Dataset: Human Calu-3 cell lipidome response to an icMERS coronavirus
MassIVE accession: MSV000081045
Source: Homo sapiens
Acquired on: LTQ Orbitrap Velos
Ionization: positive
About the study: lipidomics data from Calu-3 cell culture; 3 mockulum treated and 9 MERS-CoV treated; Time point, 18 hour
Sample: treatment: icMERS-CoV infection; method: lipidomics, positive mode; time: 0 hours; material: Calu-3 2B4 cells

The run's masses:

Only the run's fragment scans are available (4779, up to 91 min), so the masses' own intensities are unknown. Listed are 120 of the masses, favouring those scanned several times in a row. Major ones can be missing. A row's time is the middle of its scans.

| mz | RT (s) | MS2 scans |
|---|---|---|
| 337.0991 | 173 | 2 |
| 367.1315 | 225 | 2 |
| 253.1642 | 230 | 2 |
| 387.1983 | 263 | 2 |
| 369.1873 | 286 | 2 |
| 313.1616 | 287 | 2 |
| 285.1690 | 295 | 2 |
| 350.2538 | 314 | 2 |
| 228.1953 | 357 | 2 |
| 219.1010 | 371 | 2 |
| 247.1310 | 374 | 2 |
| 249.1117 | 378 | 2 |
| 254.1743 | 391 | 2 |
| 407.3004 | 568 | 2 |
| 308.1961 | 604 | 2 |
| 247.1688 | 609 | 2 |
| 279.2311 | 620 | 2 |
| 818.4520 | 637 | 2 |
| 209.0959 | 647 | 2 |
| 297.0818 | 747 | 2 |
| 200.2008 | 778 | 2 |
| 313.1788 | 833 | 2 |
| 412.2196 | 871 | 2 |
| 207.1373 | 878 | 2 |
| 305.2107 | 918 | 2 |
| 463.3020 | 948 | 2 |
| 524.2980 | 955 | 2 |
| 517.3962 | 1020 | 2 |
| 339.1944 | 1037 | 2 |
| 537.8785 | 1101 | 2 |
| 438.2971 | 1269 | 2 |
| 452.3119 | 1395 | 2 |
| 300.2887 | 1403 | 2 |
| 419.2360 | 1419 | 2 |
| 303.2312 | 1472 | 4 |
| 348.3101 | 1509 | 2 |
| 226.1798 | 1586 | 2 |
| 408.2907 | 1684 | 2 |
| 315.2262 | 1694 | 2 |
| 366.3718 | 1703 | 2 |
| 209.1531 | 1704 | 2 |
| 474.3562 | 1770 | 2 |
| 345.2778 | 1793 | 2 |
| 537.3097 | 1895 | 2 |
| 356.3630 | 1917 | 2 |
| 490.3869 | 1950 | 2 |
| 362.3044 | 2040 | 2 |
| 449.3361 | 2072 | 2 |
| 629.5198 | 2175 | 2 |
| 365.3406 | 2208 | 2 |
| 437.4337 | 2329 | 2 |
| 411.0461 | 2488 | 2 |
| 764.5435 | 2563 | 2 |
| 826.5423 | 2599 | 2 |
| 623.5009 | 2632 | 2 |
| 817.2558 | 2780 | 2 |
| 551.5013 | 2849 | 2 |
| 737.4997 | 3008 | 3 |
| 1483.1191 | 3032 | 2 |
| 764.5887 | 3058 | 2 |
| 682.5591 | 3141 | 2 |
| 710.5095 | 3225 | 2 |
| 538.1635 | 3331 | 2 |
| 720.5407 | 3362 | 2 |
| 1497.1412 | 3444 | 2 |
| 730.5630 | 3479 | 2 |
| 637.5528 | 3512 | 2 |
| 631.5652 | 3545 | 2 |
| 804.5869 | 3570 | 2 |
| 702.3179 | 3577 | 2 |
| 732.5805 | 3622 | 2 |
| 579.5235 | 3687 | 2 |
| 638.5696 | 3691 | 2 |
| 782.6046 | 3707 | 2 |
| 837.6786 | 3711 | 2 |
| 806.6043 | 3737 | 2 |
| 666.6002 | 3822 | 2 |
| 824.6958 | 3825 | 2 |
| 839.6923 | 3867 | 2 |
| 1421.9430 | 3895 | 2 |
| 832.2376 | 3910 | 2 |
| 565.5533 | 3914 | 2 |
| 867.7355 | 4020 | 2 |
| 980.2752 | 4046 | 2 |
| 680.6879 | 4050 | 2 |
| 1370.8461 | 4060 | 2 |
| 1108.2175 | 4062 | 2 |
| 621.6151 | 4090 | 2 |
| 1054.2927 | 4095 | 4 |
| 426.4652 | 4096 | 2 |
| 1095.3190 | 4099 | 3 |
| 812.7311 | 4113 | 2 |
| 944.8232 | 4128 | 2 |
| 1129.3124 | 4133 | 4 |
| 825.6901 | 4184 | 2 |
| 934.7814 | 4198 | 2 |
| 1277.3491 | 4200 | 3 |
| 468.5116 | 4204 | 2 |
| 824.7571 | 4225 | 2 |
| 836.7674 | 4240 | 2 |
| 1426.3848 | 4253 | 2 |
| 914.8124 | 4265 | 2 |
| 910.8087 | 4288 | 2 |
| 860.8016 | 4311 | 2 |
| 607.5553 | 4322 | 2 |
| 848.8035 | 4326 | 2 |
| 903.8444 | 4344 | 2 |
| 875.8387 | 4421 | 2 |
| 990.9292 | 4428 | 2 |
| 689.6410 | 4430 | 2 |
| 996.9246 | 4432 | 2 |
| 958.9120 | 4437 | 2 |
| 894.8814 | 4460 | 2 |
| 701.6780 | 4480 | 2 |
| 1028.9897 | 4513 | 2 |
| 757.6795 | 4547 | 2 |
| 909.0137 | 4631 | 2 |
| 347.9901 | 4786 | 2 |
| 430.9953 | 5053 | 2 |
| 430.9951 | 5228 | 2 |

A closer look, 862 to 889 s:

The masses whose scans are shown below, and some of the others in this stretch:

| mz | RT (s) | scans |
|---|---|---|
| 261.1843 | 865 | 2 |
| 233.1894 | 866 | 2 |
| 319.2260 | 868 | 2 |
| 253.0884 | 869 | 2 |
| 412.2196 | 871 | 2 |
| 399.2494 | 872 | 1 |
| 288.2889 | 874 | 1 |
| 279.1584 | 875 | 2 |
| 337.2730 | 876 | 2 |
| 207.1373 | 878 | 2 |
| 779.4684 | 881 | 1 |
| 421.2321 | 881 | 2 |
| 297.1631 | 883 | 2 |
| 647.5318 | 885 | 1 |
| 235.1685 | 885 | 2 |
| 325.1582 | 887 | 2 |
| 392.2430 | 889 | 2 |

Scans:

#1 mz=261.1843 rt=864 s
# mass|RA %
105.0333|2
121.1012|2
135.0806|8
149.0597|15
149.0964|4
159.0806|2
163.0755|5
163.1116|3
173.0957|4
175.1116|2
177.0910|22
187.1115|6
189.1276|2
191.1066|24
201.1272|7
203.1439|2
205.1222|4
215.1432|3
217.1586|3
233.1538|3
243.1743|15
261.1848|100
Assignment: Composition C17H25O2+; not identified further.
Annotated peaks: m/z 261.1848 precursor; m/z 243.1743 C17H23O+; m/z 233.1538 C15H21O2+; m/z 217.1586 C15H21O+; m/z 215.1432 C15H19O+; m/z 205.1222 C13H17O2+; m/z 203.1439 C14H19O+; m/z 201.1272 C14H17O+; m/z 191.1066 C12H15O2+; m/z 189.1276 C13H17O+; m/z 187.1115 C13H15O+; m/z 177.0910 C11H13O2+; m/z 175.1116 C12H15O+; m/z 173.0957 C12H13O+; m/z 163.1116 C11H15O+; m/z 163.0755 C10H11O2+; m/z 159.0806 C11H11O+; m/z 149.0964 C10H13O+; m/z 149.0597 C9H9O2+; m/z 135.0806 C9H11O+; m/z 121.1012 C9H13+; m/z 105.0333 C7H5O+

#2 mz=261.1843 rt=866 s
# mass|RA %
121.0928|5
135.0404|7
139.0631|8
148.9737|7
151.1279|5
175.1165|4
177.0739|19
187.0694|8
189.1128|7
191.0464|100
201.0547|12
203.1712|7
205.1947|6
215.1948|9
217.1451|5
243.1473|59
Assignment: Composition C17H25O2+; not identified further. A better scan would help confirm this. Much of the strong signal is not assigned to this ion.

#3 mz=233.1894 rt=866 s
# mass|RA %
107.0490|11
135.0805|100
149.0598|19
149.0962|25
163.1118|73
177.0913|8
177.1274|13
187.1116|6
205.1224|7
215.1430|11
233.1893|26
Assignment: Composition C16H25O+; not identified further.
Chance of each structure for C16H24O [M+H]+: 6-ethoxy-1,1,4,4-tetramethyl-2,3-dihydronaphthalene, CCOc1ccc2c(c1)C(C)(C)CCC2(C)C: 6%; 3-ethyl-5,5,8,8-tetramethyl-6,7-dihydronaphthalen-2-ol, CCc1cc2c(cc1O)C(C)(C)CCC2(C)C: 5%; something else: 89%
Annotated peaks: m/z 233.1893 precursor; m/z 177.1274 C12H17O+; m/z 163.1118 C11H15O+; m/z 149.0962 C10H13O+; m/z 135.0805 C9H11O+; m/z 107.0490 C7H7O+

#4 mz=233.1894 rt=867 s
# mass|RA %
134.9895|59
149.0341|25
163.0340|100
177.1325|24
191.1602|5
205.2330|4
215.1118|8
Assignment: Composition C16H25O+; not identified further. A better scan would help confirm this. Much of the strong signal is not assigned to this ion.

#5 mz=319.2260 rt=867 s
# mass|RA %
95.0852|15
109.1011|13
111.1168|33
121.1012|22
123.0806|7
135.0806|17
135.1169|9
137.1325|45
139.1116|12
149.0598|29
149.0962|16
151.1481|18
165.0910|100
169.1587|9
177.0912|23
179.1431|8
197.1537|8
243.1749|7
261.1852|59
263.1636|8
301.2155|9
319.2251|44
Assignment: Composition C20H31O3+; not identified further.
Annotated peaks: m/z 319.2251 precursor; m/z 301.2155 C20H29O2+; m/z 263.1636 C16H23O3+; m/z 261.1852 C17H25O2+; m/z 243.1749 C17H23O+; m/z 197.1537 C12H21O2+; m/z 179.1431 C12H19O+; m/z 177.0912 C11H13O2+; m/z 169.1587 C11H21O+; m/z 165.0910 C10H13O2+; m/z 151.1481 C11H19+; m/z 149.0962 C10H13O+; m/z 149.0598 C9H9O2+; m/z 139.1116 C9H15O+; m/z 137.1325 C10H17+; m/z 135.1169 C10H15+; m/z 135.0806 C9H11O+; m/z 123.0806 C8H11O+; m/z 121.1012 C9H13+; m/z 111.1168 C8H15+; m/z 109.1011 C8H13+; m/z 95.0852 C7H11+

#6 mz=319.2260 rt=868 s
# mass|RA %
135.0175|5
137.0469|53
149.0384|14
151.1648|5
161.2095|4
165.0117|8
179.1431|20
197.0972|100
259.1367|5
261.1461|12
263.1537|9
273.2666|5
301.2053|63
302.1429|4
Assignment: Composition C20H31O3+; not identified further. A better scan would help confirm this. Much of the strong signal is not assigned to this ion.

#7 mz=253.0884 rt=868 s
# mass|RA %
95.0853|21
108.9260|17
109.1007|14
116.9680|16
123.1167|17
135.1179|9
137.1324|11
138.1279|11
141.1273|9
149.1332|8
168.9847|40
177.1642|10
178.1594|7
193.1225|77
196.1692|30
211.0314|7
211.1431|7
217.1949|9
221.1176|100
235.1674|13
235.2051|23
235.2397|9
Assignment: Fragments with one fitting formula: 149.1332 C11H17+, 123.1167 C9H15+, 109.1007 C8H13+, 95.0853 C7H11+. No confident formula. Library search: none.

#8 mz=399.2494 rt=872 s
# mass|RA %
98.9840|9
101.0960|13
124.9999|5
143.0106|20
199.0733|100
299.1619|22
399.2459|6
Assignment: Level 2: Tri(butoxyethyl)phosphate | C18H39O7P | [M+H]+ | CCCCOCCOP(=O)(OCCOCCCC)OCCOCCCC. Belongs to Organic acids and derivatives / Organic phosphoric acids and derivatives.
Annotated peaks: m/z 299.1619 C12H28O6P+; m/z 199.0733 C6H16O5P+; m/z 143.0106 C2H8O5P+; m/z 124.9999 C2H6O4P+; m/z 101.0960 C6H13O+; m/z 98.9840 H4O4P+

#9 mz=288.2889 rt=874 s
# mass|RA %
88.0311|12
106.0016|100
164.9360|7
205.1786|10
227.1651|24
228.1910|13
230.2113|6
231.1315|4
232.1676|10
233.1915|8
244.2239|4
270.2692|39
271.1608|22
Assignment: Best ion formula, uncertain: C17H38NO2+.

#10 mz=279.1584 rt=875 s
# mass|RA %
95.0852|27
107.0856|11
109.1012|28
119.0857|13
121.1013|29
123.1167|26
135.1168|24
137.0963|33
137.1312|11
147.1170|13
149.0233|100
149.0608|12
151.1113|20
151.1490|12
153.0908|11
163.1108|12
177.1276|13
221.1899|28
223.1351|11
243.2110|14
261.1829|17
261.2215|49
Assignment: Composition C16H23O4+; not identified further. Likely class: Benzene and substituted derivatives.
Annotated peaks: m/z 177.1276 C12H17O+; m/z 163.1108 C11H15O+; m/z 153.0908 C9H13O2+; m/z 151.1490 C11H19+; m/z 151.1113 C10H15O+; m/z 149.0233 C8H5O3+; m/z 147.1170 C11H15+; m/z 137.0963 C9H13O+; m/z 135.1168 C10H15+; m/z 123.1167 C9H15+; m/z 121.1013 C9H13+; m/z 119.0857 C9H11+; m/z 109.1012 C8H13+; m/z 107.0856 C8H11+; m/z 95.0852 C7H11+

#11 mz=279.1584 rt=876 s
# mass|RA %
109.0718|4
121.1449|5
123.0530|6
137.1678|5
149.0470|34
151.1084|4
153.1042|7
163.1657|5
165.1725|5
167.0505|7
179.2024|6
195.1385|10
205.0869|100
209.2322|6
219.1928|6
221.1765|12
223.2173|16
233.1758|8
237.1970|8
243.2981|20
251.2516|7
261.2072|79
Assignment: Best ion formula, uncertain: C16H23O4+. Much of the strong signal is not assigned to this ion.

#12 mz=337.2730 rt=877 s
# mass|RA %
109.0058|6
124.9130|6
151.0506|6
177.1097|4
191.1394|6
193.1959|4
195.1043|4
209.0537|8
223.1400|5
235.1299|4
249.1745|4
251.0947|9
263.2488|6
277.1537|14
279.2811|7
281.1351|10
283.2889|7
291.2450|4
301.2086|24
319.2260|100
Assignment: Composition C21H37O3+; not identified further. A better scan would help confirm this. Much of the strong signal is not assigned to this ion.

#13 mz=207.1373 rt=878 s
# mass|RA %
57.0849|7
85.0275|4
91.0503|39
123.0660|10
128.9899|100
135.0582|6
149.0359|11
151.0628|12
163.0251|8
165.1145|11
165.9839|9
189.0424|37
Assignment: Composition C13H19O2+; not identified further. A better scan would help confirm this. Much of the strong signal is not assigned to this ion.

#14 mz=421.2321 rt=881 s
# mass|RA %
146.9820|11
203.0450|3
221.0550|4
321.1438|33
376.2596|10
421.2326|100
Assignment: Ion C18H39NaO7P+, likely [M+Na]+ of C18H39O7P; structure open. Likely class: Organic phosphoric acids and derivatives.
Chance of each structure for C18H39O7P [M+Na]+: Tri(butoxyethyl)phosphate, CCCCOCCOP(=O)(OCCOCCCC)OCCOCCCC: 17%; something else: 83%
Annotated peaks: m/z 421.2326 precursor; m/z 321.1438 C12H27NaO6P+; m/z 221.0550 C6H15NaO5P+; m/z 203.0450 C6H13NaO4P+; m/z 146.9820 C2H5NaO4P+

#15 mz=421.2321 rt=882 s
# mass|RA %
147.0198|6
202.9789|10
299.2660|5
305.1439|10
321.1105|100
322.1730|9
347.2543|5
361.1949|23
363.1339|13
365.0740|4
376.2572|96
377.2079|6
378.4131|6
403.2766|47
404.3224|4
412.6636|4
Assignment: Best ion formula, uncertain: C18H39NaO7P+. A better scan would help confirm this.

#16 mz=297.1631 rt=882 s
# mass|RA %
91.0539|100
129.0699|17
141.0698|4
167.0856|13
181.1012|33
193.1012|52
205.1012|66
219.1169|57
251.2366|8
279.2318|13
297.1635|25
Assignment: Composition C23H21+; not identified further.
Annotated peaks: m/z 297.1635 precursor; m/z 219.1169 C17H15+; m/z 205.1012 C16H13+; m/z 193.1012 C15H13+; m/z 181.1012 C14H13+; m/z 167.0856 C13H11+; m/z 141.0698 C11H9+; m/z 129.0699 C10H9+; m/z 91.0539 C7H7+

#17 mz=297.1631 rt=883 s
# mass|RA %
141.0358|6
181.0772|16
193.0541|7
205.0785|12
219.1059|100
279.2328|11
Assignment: Composition C23H21+; not identified further. A better scan would help confirm this. Much of the strong signal is not assigned to this ion.

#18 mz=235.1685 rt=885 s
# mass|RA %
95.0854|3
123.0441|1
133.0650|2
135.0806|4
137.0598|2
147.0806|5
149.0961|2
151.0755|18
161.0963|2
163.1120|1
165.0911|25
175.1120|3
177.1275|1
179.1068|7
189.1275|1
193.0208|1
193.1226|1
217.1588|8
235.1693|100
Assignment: Ion C15H23O2+, likely [M+H]+ of C15H22O2; structure open. Likely class: Organooxygen compounds.
Annotated peaks: m/z 235.1693 precursor; m/z 217.1588 C15H21O+; m/z 193.1226 C12H17O2+; m/z 189.1275 C13H17O+; m/z 179.1068 C11H15O2+; m/z 177.1275 C12H17O+; m/z 175.1120 C12H15O+; m/z 165.0911 C10H13O2+; m/z 163.1120 C11H15O+; m/z 161.0963 C11H13O+; m/z 151.0755 C9H11O2+; m/z 149.0961 C10H13O+; m/z 147.0806 C10H11O+; m/z 137.0598 C8H9O2+; m/z 135.0806 C9H11O+; m/z 133.0650 C9H9O+; m/z 123.0441 C7H7O2+; m/z 95.0854 C7H11+

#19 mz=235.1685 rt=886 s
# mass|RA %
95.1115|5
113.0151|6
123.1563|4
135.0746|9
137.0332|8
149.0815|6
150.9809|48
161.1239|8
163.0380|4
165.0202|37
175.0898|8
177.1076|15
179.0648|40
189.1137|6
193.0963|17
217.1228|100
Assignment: Composition C15H23O2+; not identified further. A better scan would help confirm this. Much of the strong signal is not assigned to this ion.

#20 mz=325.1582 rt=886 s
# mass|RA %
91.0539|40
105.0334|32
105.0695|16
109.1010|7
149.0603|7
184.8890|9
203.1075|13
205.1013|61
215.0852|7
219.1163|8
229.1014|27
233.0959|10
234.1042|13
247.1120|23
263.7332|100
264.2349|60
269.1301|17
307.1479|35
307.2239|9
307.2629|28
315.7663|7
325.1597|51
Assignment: Best ion formula, uncertain: C24H21O+.
Annotated peaks: m/z 325.1597 precursor; m/z 307.1479 C24H19+; m/z 247.1120 C18H15O+; m/z 234.1042 C17H14O+•; m/z 233.0959 C17H13O+; m/z 229.1014 C18H13+; m/z 219.1163 C17H15+; m/z 215.0852 C17H11+; m/z 205.1013 C16H13+; m/z 109.1010 C8H13+; m/z 105.0695 C8H9+; m/z 105.0334 C7H5O+; m/z 91.0539 C7H7+

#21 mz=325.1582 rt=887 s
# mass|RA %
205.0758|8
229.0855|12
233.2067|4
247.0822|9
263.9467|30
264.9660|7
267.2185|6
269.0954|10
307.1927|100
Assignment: Best ion formula, uncertain: C24H21O+. A better scan would help confirm this. Much of the strong signal is not assigned to this ion.

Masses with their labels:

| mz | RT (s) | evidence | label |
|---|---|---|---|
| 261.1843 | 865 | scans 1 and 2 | C17H25O2+ |
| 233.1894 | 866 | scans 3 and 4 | C16H25O+ |
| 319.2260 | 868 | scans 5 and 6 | C20H31O3+ |
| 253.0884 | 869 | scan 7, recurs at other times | unassigned (perhaps background, or a peak's tail) |
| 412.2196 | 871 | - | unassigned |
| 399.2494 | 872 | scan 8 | putatively Tri(butoxyethyl)phosphate, C18H39O7P [M+H]+, usually a lab contaminant |
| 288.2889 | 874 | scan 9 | tentatively C17H38NO2+ |
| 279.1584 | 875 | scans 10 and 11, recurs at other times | C16H23O4+ (perhaps background, or a peak's tail) |
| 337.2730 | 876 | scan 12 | probably C21H37O3+ (the spectrum may be mixed) |
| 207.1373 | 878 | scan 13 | probably C13H19O2+ (the spectrum may be mixed) |
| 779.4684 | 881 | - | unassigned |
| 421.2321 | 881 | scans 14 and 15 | probably C18H39O7P [M+Na]+ |
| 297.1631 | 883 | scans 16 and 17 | C23H21+ |
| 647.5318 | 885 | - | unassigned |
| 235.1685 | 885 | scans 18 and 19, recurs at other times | probably C15H22O2 [M+H]+ (perhaps background, or a peak's tail) |
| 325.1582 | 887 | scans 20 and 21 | tentatively C24H21O+ |
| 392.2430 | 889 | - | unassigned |